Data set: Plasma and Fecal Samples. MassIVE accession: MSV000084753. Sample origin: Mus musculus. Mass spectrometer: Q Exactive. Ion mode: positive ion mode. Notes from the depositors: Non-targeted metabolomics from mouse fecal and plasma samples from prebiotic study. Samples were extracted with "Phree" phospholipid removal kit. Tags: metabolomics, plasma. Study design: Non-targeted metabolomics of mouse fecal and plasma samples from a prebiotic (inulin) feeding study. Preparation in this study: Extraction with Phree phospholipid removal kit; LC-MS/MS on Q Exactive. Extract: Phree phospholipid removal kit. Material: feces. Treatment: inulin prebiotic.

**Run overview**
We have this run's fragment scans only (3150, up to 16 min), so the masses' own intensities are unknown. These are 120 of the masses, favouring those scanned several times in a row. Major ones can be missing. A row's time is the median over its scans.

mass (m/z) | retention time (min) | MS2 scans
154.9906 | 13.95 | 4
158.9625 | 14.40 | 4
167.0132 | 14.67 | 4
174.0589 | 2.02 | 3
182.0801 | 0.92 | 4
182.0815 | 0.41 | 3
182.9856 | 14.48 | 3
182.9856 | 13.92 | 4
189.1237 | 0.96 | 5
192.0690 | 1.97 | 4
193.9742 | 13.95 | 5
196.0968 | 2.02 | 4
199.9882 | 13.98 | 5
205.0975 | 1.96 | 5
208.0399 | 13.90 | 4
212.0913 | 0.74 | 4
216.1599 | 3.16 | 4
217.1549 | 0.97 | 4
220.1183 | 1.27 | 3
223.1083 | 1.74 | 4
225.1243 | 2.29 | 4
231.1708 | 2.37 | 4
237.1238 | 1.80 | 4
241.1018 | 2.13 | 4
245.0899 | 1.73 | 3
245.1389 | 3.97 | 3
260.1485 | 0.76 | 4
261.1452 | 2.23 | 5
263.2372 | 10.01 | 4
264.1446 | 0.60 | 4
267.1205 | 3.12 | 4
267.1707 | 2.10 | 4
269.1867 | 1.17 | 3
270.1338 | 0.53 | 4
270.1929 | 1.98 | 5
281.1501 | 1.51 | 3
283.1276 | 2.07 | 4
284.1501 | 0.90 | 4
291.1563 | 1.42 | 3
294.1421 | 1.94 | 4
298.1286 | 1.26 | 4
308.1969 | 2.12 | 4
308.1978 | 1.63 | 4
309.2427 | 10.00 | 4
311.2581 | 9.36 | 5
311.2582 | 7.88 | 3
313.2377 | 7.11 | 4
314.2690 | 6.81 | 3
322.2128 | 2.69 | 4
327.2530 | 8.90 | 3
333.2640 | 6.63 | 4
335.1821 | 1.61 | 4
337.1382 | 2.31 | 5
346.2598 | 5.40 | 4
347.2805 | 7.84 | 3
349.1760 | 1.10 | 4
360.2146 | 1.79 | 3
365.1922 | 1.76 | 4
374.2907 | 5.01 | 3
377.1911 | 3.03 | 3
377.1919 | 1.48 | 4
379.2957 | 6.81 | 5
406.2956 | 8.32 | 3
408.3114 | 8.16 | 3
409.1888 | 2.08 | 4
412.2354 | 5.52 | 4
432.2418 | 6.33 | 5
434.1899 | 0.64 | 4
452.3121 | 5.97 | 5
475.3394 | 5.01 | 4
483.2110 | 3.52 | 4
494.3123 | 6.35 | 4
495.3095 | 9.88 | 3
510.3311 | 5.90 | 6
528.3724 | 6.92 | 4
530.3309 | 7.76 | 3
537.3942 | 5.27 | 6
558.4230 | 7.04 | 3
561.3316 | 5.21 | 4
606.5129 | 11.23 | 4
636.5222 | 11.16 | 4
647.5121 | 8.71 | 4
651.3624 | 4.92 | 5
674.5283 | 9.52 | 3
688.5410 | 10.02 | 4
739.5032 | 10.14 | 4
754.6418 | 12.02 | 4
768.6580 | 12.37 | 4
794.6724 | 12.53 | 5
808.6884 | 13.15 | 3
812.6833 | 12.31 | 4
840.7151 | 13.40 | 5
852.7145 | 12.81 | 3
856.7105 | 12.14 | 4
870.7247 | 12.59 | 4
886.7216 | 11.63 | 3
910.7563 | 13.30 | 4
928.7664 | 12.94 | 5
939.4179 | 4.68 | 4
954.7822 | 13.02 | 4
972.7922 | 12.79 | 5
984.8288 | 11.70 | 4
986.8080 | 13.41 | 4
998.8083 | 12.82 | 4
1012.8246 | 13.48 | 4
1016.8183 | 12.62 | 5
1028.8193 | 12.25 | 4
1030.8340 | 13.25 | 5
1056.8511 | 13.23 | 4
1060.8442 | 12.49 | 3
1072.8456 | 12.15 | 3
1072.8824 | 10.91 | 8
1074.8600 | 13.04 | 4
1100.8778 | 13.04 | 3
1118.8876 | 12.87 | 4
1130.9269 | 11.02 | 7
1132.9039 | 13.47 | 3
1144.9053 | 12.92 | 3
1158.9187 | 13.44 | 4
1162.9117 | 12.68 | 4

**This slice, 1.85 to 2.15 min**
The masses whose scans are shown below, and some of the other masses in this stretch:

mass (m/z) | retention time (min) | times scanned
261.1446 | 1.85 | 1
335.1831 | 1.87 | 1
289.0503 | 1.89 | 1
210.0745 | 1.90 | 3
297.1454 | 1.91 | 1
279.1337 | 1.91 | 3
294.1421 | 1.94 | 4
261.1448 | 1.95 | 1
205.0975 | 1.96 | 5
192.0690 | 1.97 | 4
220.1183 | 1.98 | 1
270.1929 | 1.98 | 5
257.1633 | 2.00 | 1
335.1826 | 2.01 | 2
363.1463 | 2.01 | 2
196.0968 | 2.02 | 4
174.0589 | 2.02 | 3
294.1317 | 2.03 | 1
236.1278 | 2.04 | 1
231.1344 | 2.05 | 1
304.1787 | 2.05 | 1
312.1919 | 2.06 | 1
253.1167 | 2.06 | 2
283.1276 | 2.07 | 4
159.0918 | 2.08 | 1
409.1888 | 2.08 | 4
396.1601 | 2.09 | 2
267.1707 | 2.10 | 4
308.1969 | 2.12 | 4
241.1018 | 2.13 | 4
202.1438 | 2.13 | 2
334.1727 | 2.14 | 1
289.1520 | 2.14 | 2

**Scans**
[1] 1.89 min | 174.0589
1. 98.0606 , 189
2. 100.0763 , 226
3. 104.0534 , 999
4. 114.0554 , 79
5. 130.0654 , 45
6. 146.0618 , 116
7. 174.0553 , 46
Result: [M+H-H2O]+ of C7H13NO3S; best candidate, uncertain: N-acetyl-dl-methionine, CSCCC(NC(C)=O)C(=O)O. Likely class: Carboxylic acids and derivatives.
Structure candidates for C7H13NO3S [M+H-H2O]+, most likely first:
- N-acetyl-dl-methionine, CSCCC(NC(C)=O)C(=O)O 57%
- other 43%
Peak formulas, by exact mass:
- 114.0554 = C5H8NO2+ (loss of C2H4S)
- 104.0534 = C4H10NS+ (loss of C3H2O2)
- 100.0763 = C5H10NO+ (loss of C2H2OS)
- 98.0606 = C5H8NO+ (loss of C2H4OS)

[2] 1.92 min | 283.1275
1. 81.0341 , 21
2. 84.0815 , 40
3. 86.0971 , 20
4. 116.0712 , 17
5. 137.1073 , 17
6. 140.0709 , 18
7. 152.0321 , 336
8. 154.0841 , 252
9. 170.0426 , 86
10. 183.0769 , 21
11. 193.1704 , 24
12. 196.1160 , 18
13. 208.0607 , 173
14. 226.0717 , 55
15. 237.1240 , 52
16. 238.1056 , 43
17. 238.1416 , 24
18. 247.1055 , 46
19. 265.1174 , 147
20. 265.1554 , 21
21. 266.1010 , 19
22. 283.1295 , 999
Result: Precursor loses H2O to 265.1174, CH3NO to 238.1056, C5H7NO3 to 154.0841. By mass alone: 140.0709 C7H10NO2+, 137.1073 C8H13N2+, 116.0712 C5H10NO2+, 86.0971 C5H12N+, 84.0815 C5H10N+, 81.0341 C5H5O+. Ranked ion formulas (unconfirmed): C11H20N2NaO5+, score 0.13.

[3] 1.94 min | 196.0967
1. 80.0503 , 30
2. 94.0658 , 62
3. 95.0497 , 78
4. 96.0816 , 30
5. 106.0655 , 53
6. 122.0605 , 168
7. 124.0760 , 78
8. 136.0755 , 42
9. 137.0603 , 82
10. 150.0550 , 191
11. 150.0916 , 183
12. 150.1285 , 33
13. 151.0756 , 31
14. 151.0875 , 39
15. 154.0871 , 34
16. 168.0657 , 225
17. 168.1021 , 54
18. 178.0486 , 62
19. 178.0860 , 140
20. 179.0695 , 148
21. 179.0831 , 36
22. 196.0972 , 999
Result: Ion formula C10H14NO3+; adduct and structure open.
Peak formulas, by exact mass:
- 196.0972 = precursor
- 178.0860 = C10H12NO2+ (loss of H2O)
- 168.1021 = C9H14NO2+ (loss of CO)
- 168.0657 = C8H10NO3+ (loss of C2H4)
- 154.0871 = C8H12NO2+ (loss of C2H2O)
- 151.0756 = C9H11O2+ (loss of CH3NO)
- 150.0916 = C9H12NO+ (loss of CH2O2)
- 150.0550 = C8H8NO2+ (loss of C2H6O)
- 137.0603 = C8H9O2+ (loss of C2H5NO)
- 136.0755 = C8H10NO+ (loss of C2H4O2)
- 124.0760 = C7H10NO+ (loss of C3H4O2)
- 122.0605 = C7H8NO+ (loss of C3H6O2)
- 106.0655 = C7H8N+ (loss of C3H6O3)
- 96.0816 = C6H10N+
- 95.0497 = C6H7O+
- 94.0658 = C6H8N+
- 80.0503 = C5H6N+

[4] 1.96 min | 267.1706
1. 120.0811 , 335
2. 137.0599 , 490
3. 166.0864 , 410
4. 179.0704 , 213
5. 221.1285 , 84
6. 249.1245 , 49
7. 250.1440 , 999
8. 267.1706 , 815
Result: Likely COc1cc(CCC(=O)NCCCCN)ccc1O (C14H22N2O3, [M+H]+). Likely class: Phenols.
Structure candidates for C14H22N2O3 [M+H]+, most likely first:
- COc1cc(CCC(=O)NCCCCN)ccc1O 72%
- other 28%
Peak formulas, by exact mass:
- 267.1706 = precursor
- 250.1440 = C14H20NO3+ (loss of NH3)
- 221.1285 = C12H17N2O2+ (loss of C2H6O)
- 179.0704 = C10H11O3+ from *C(=O)CCc1ccc(O)c(OC)c1
- 166.0864 = C9H12NO2+
- 137.0599 = C8H9O2+ from *Cc1ccc(O)c(OC)c1
- 120.0811 = C8H10N+

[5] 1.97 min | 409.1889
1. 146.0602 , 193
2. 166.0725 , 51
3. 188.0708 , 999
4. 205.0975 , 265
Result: Ion formula C22H25N4O4+; adduct and structure open.
Peak formulas, by exact mass:
- 205.0975 = C11H13N2O2+
- 188.0708 = C11H10NO2+
- 146.0602 = C9H8NO+

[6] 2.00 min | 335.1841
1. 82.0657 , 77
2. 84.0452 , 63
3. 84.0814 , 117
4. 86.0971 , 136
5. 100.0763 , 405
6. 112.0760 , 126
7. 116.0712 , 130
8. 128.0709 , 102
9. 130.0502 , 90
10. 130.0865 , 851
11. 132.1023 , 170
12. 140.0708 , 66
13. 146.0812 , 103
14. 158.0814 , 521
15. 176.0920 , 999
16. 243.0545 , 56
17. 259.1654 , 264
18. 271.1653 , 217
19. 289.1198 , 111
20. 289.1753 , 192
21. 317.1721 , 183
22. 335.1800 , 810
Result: Likely formula C14H26N2O7 ([M+H]+, ion C14H27N2O7+). Likely class: Carboxylic acids and derivatives.
Peak formulas, by exact mass:
- 335.1800 = precursor
- 317.1721 = C14H25N2O6+ (loss of H2O)
- 289.1753 = C13H25N2O5+ (loss of CH2O2)
- 271.1653 = C13H23N2O4+ (loss of CH2O2 + H2O)
- 259.1654 = C12H23N2O4+ (loss of C2H4O3)
- 176.0920 = C7H14NO4+
- 158.0814 = C7H12NO3+
- 146.0812 = C6H12NO3+
- 140.0708 = C7H10NO2+
- 132.1023 = C6H14NO2+
- 130.0865 = C6H12NO2+
- 130.0502 = C5H8NO3+
- 128.0709 = C6H10NO2+
- 116.0712 = C5H10NO2+
- 112.0760 = C6H10NO+
- 100.0763 = C5H10NO+
- 86.0971 = C5H12N+
- 84.0814 = C5H10N+
- 84.0452 = C4H6NO+
- 82.0657 = C5H8N+

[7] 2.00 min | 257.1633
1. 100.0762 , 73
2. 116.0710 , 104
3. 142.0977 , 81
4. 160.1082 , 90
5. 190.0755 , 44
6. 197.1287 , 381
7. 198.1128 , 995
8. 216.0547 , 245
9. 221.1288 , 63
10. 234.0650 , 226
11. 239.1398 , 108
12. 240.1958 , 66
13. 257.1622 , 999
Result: By mass alone: 100.0762 C5H10NO+.

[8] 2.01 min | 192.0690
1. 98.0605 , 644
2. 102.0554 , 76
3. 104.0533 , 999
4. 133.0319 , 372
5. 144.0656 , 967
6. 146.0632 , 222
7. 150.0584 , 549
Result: Comes out with scan 1, and the two masses fit one molecule, C7H13NO3S, as [M+H-H2O]+ there and [M+H]+ here. [M+H]+ of N-acetyl-dl-methionine (C7H13NO3S); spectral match. CSCCC(NC(C)=O)C(=O)O The isomer CCCC(=O)NC(CS)C(=O)O fits about as well.
Peak formulas, by exact mass:
- 150.0584 = C5H12NO2S+ (loss of C2H2O)
- 146.0632 = C6H12NOS+ (loss of CH2O2)
- 144.0656 = C6H10NO3+ (loss of CH4S)
- 133.0319 = C5H9O2S+ (loss of C2H5NO)
- 104.0533 = C4H10NS+ (loss of C3H4O3)
- 102.0554 = C4H8NO2+ (loss of C3H6OS)
- 98.0605 = C5H8NO+ (loss of C2H6O2S)

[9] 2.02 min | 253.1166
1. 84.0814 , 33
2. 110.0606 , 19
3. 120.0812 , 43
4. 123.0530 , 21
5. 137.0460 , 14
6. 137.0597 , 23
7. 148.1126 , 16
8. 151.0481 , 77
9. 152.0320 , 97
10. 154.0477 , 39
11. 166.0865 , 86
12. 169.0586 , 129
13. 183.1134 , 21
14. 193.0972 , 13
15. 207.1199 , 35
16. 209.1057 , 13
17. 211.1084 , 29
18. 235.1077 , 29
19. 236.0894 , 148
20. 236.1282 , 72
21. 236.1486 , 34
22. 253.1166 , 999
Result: Likely formula C10H18N2O4 ([M+Na]+, ion C10H18N2NaO4+). Likely class: Carboxylic acids and derivatives.
Structure candidates for C10H18N2O4 [M+Na]+, most likely first:
- isovalerylglutamine, CC(C)CC(=O)NC(CCC(N)=O)C(=O)O 30%
- valerylglutamine, CCCCC(=O)NC(CCC(N)=O)C(=O)O 10%
- 5-amino-2-(2-methylbutanoylamino)-5-oxopentanoic acid, CCC(C)C(=O)NC(CCC(N)=O)C(=O)O (in silico) 3%
- other 57%
Peak formulas, by exact mass:
- 253.1166 = precursor
- 236.0894 = C10H15NNaO4+ (loss of NH3)
- 211.1084 = C10H15N2O3+
- 193.0972 = C10H13N2O2+
- 183.1134 = C9H15N2O2+ (loss of CH3NaO2)
- 169.0586 = C5H10N2NaO3+ (loss of C5H8O)
- 166.0865 = C9H12NO2+
- 154.0477 = C5H9NNaO3+ (loss of C5H9NO)
- 152.0320 = C5H7NNaO3+
- 151.0481 = C5H8N2NaO2+
- 137.0597 = C8H9O2+
- 123.0530 = C4H8N2NaO+
- 120.0812 = C8H10N+
- 110.0606 = C6H8NO+
- 84.0814 = C5H10N+

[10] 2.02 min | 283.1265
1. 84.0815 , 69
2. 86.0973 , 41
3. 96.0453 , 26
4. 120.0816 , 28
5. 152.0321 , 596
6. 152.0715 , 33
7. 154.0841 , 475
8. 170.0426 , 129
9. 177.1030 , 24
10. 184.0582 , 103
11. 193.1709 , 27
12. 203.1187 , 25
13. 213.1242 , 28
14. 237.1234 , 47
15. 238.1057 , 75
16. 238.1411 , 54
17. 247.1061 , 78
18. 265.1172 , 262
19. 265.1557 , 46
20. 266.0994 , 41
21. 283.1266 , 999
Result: Likely formula C11H20N2O5 ([M+Na]+, ion C11H20N2NaO5+). A better scan would help confirm this.
Structure candidates for C11H20N2O5 [M+Na]+, most likely first:
- gamma-Glutamylleucine, CC(C)CC(NC(=O)CCC(N)C(=O)O)C(=O)O 9%
- gamma-Glu-Ile, CCC(C)C(NC(=O)CCC(N)C(=O)O)C(=O)O 3%
- other 88%
Peak formulas, by exact mass:
- 283.1266 = precursor
- 266.0994 = C11H17NNaO5+ (loss of NH3)
- 265.1172 = C11H18N2NaO4+ (loss of H2O)
- 238.1057 = C10H17NNaO4+ (loss of CH3NO)
- 213.1242 = C10H17N2O3+ (loss of CH3NaO2)
- 184.0582 = C6H11NNaO4+ (loss of C5H9NO)
- 177.1030 = C10H13N2O+
- 170.0426 = C5H9NNaO4+
- 154.0841 = C6H13NNaO2+
- 152.0715 = C8H10NO2+
- 152.0321 = C5H7NNaO3+
- 120.0816 = C8H10N+
- 96.0453 = C5H6NO+
- 86.0973 = C5H12N+
- 84.0815 = C5H10N+

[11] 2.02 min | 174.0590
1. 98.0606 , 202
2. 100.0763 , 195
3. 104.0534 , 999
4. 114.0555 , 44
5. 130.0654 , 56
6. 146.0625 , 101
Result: Elutes with scan 8, and together they fit one molecule, C7H13NO3S, as [M+H]+ there and [M+H-H2O]+ here. [M+H-H2O]+ of C7H13NO3S; best candidate, uncertain: N-acetyl-dl-methionine, CSCCC(NC(C)=O)C(=O)O.
Structure candidates for C7H13NO3S [M+H-H2O]+, most likely first:
- N-acetyl-dl-methionine, CSCCC(NC(C)=O)C(=O)O 57%
- other 43%
Peak formulas, by exact mass:
- 114.0555 = C5H8NO2+ (loss of C2H4S)
- 104.0534 = C4H10NS+ (loss of C3H2O2)
- 100.0763 = C5H10NO+ (loss of C2H2OS)
- 98.0606 = C5H8NO+ (loss of C2H4OS)

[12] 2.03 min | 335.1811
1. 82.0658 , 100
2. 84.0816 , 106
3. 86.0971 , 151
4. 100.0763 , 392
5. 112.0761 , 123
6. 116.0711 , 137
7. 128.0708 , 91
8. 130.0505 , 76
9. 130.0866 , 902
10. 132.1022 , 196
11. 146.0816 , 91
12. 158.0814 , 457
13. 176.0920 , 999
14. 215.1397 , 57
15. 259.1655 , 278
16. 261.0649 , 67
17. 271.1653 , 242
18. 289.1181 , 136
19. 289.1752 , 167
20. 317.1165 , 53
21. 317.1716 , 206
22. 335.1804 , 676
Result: Likely formula C14H26N2O7 ([M+H]+, ion C14H27N2O7+). Likely class: Carboxylic acids and derivatives.
Peak formulas, by exact mass:
- 335.1804 = precursor
- 317.1716 = C14H25N2O6+ (loss of H2O)
- 289.1752 = C13H25N2O5+ (loss of CH2O2)
- 271.1653 = C13H23N2O4+ (loss of CH2O2 + H2O)
- 259.1655 = C12H23N2O4+ (loss of C2H4O3)
- 215.1397 = C10H19N2O3+
- 176.0920 = C7H14NO4+
- 158.0814 = C7H12NO3+
- 146.0816 = C6H12NO3+
- 132.1022 = C6H14NO2+
- 130.0866 = C6H12NO2+
- 130.0505 = C5H8NO3+
- 128.0708 = C6H10NO2+
- 116.0711 = C5H10NO2+
- 112.0761 = C6H10NO+
- 100.0763 = C5H10NO+
- 86.0971 = C5H12N+
- 84.0816 = C5H10N+
- 82.0658 = C5H8N+

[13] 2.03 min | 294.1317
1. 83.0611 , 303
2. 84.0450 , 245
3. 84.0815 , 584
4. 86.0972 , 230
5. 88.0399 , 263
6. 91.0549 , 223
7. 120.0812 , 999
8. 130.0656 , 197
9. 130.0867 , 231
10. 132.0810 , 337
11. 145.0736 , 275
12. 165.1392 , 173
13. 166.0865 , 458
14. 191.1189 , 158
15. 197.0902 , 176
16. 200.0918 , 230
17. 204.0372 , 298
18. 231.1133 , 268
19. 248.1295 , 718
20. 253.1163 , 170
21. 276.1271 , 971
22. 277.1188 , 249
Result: By mass alone: 132.0810 C9H10N+, 130.0867 C6H12NO2+, 130.0656 C9H8N+, 120.0812 C8H10N+, 91.0549 C7H7+, 88.0399 C3H6NO2+, 86.0972 C5H12N+, 84.0815 C5H10N+, 84.0450 C4H6NO+, 83.0611 C4H7N2+.

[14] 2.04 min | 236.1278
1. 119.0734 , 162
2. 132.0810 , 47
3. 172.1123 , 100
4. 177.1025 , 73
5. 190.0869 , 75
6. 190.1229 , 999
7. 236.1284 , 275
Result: Ion formula C13H18NO3+; adduct and structure open. Likely class: Carboxylic acids and derivatives.
Peak formulas, by exact mass:
- 236.1284 = precursor
- 190.1229 = C12H16NO+ (loss of CH2O2)
- 190.0869 = C11H12NO2+ (loss of C2H6O)
- 172.1123 = C12H14N+ (loss of CH2O2 + H2O)
- 132.0810 = C9H10N+
- 119.0734 = C8H9N+•

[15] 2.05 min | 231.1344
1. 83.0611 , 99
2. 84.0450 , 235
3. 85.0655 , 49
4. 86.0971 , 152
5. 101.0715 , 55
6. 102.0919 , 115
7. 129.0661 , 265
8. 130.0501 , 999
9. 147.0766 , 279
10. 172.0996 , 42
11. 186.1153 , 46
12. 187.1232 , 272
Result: Appears at about the same time as scan 9, and the two masses fit one molecule, C10H18N2O4, as [M+Na]+ there and [M+H]+ here. So this ion is probably C10H19N2O4+.
Structure candidates for C10H18N2O4 [M+H]+, most likely first:
- valerylglutamine, CCCCC(=O)NC(CCC(N)=O)C(=O)O 29%
- isovalerylglutamine, CC(C)CC(=O)NC(CCC(N)=O)C(=O)O 10%
- other 61%
Peak formulas, by exact mass:
- 147.0766 = C5H11N2O3+ (loss of C5H8O)
- 130.0501 = C5H8NO3+
- 129.0661 = C5H9N2O2+
- 102.0919 = C5H12NO+
- 101.0715 = C4H9N2O+
- 86.0971 = C5H12N+
- 85.0655 = C5H9O+
- 84.0450 = C4H6NO+
- 83.0611 = C4H7N2+

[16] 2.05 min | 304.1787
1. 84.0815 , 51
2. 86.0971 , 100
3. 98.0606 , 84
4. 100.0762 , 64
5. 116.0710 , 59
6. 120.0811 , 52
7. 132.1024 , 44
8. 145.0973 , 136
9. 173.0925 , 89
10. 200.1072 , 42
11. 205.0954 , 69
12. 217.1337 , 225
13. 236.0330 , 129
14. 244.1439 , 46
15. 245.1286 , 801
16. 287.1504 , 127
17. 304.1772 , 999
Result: Likely N=C(N)NCCCC1NC(=O)C(Cc2ccccc2)NC1=O or a close isomer (C15H21N5O2, [M+H]+).
Peak formulas, by exact mass:
- 304.1772 = precursor
- 287.1504 = C15H19N4O2+ (loss of NH3)
- 245.1286 = C14H17N2O2+ (loss of CH5N3)
- 244.1439 = C14H18N3O+ (loss of CH4N2O)
- 217.1337 = C13H17N2O+ (loss of C2H5N3O)
- 200.1072 = C13H14NO+
- 145.0973 = C6H13N2O2+
- 132.1024 = C6H14NO2+
- 120.0811 = C8H10N+
- 116.0710 = C5H10NO2+
- 100.0762 = C5H10NO+
- 98.0606 = C5H8NO+
- 86.0971 = C5H12N+
- 84.0815 = C5H10N+

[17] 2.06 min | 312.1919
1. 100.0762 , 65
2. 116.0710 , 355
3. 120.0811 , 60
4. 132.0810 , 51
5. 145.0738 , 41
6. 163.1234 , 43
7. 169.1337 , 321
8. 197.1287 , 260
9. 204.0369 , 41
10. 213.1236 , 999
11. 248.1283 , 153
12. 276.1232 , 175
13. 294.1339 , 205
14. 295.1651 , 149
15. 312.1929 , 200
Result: Likely Val-pro-pro, CC(C)C(N)C(=O)N1CCCC1C(=O)N1CCCC1C(=O)O or a close isomer (C15H25N3O4, [M+H]+).
Structure candidates for C15H25N3O4 [M+H]+, most likely first:
- Val-pro-pro, CC(C)C(N)C(=O)N1CCCC1C(=O)N1CCCC1C(=O)O 46%
- other 54%
Peak formulas, by exact mass:
- 312.1929 = precursor
- 295.1651 = C15H23N2O4+ (loss of NH3)
- 248.1283 = C14H18NO3+
- 213.1236 = C10H17N2O3+ (loss of C5H9NO)
- 197.1287 = C10H17N2O2+
- 169.1337 = C9H17N2O+
- 163.1234 = C10H15N2+
- 132.0810 = C9H10N+
- 120.0811 = C8H10N+
- 116.0710 = C5H10NO2+
- 100.0762 = C5H10NO+

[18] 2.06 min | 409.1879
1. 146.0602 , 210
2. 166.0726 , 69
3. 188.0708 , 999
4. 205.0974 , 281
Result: Ion formula C22H25N4O4+; adduct and structure open. Likely class: Indoles and derivatives.
Peak formulas, by exact mass:
- 205.0974 = C11H13N2O2+
- 188.0708 = C11H10NO2+
- 146.0602 = C9H8NO+

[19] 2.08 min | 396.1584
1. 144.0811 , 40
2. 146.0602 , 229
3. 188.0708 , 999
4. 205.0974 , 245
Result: Ranked ion formulas (unconfirmed): C18H26N3O5S+, score 0.50. Top candidate: [M+H]+ of C18H25N3O5S. Assuming C18H26N3O5S+: assigned product ions: 205.0974 C11H13N2O2+, 188.0708 C11H10NO2+, 146.0602 C9H8NO+, 144.0811 C10H10N+.

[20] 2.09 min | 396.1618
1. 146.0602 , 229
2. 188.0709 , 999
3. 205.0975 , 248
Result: Tentative composition C17H27NNaO8+. Another ion of the same compound would help confirm this.
Peak formulas, by exact mass:
- 188.0709 = C11H10NO2+
- 146.0602 = C9H8NO+

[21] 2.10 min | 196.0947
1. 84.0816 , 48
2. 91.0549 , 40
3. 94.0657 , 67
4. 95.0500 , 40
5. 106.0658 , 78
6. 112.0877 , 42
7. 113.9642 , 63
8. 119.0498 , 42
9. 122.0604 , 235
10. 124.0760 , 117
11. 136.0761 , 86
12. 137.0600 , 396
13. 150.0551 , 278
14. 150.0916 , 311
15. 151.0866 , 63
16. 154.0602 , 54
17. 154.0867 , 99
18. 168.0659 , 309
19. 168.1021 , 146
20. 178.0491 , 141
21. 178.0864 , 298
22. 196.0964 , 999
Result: Tentative composition C8H15NNaO3+. The call may need more than this one scan.

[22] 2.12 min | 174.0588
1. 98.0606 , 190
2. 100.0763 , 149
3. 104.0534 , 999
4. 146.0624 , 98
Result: Comes out with scan 8, and the two masses fit one molecule, C7H13NO3S, as [M+H]+ there and [M+H-H2O]+ here. The ion is then C7H12NO2S+.
Peak formulas, by exact mass:
- 104.0534 = C4H10NS+ (loss of C3H2O2)
- 100.0763 = C5H10NO+ (loss of C2H2OS)
- 98.0606 = C5H8NO+ (loss of C2H4OS)

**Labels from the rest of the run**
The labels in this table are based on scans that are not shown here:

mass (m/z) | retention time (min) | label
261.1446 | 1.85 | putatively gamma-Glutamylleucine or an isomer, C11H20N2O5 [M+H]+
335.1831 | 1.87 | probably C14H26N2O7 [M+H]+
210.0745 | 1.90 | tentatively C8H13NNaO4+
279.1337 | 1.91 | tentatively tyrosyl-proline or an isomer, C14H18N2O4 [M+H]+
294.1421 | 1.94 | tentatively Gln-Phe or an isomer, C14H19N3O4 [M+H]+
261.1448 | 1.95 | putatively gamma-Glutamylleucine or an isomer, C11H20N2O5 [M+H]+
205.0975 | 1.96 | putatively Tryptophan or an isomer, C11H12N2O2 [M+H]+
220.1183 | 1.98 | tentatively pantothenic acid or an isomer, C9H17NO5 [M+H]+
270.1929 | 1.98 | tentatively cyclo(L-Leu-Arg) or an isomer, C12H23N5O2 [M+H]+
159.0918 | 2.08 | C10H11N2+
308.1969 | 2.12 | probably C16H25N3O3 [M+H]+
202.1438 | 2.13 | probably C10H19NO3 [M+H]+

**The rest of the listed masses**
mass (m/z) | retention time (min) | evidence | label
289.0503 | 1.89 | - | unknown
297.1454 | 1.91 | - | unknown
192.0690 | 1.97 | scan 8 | putatively N-acetyl-dl-methionine or an isomer, C7H13NO3S [M+H]+
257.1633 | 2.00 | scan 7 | unknown
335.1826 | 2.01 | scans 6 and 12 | probably C14H26N2O7 [M+H]+
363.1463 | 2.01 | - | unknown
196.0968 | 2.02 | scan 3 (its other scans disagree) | C10H14NO3+
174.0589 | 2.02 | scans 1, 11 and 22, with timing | probably [M+H-H2O]+ of the molecule that gives 192.0690 (putatively N-acetyl-dl-methionine or an isomer)
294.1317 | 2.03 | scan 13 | unknown
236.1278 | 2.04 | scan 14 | C13H18NO3+
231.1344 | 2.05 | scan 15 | probably C10H18N2O4 [M+H]+
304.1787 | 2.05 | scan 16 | likely N=C(N)NCCCC1NC(=O)C(Cc2ccccc2)NC1=O or an isomer, C15H21N5O2 [M+H]+
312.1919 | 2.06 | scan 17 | likely Val-pro-pro or an isomer, C15H25N3O4 [M+H]+
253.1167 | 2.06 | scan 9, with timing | probably [M+Na]+ of the molecule that gives 231.1344 (C10H18N2O4)
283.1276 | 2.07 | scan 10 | probably C11H20N2O5 [M+Na]+
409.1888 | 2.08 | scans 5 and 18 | C22H25N4O4+
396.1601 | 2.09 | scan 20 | tentatively C17H27NNaO8+
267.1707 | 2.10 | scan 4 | likely COc1cc(CCC(=O)NCCCCN)ccc1O, C14H22N2O3 [M+H]+
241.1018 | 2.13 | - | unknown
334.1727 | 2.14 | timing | probably [M+Na]+ of the molecule that gives 312.1919 (likely Val-pro-pro or an isomer)
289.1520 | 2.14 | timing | probably [M+Na]+ of the molecule that gives 267.1707 (likely COc1cc(CCC(=O)NCCCCN)ccc1O)

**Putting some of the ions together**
- At 1.97 min, 2 masses probably come from one molecule, putatively N-acetyl-dl-methionine or an isomer (C7H13NO3S): 192.0690 [M+H]+ and 174.0589 [M+H-H2O]+.
- At 2.05 min, 2 masses probably come from one molecule, C10H18N2O4: 231.1344 [M+H]+ and 253.1167 [M+Na]+.
- At 2.06 min, 2 masses probably come from one molecule, likely Val-pro-pro or an isomer (C15H25N3O4): 312.1919 [M+H]+ and 334.1727 [M+Na]+.
- At 2.10 min, 2 masses probably come from one molecule, likely COc1cc(CCC(=O)NCCCCN)ccc1O (C14H22N2O3): 267.1707 [M+H]+ and 289.1520 [M+Na]+.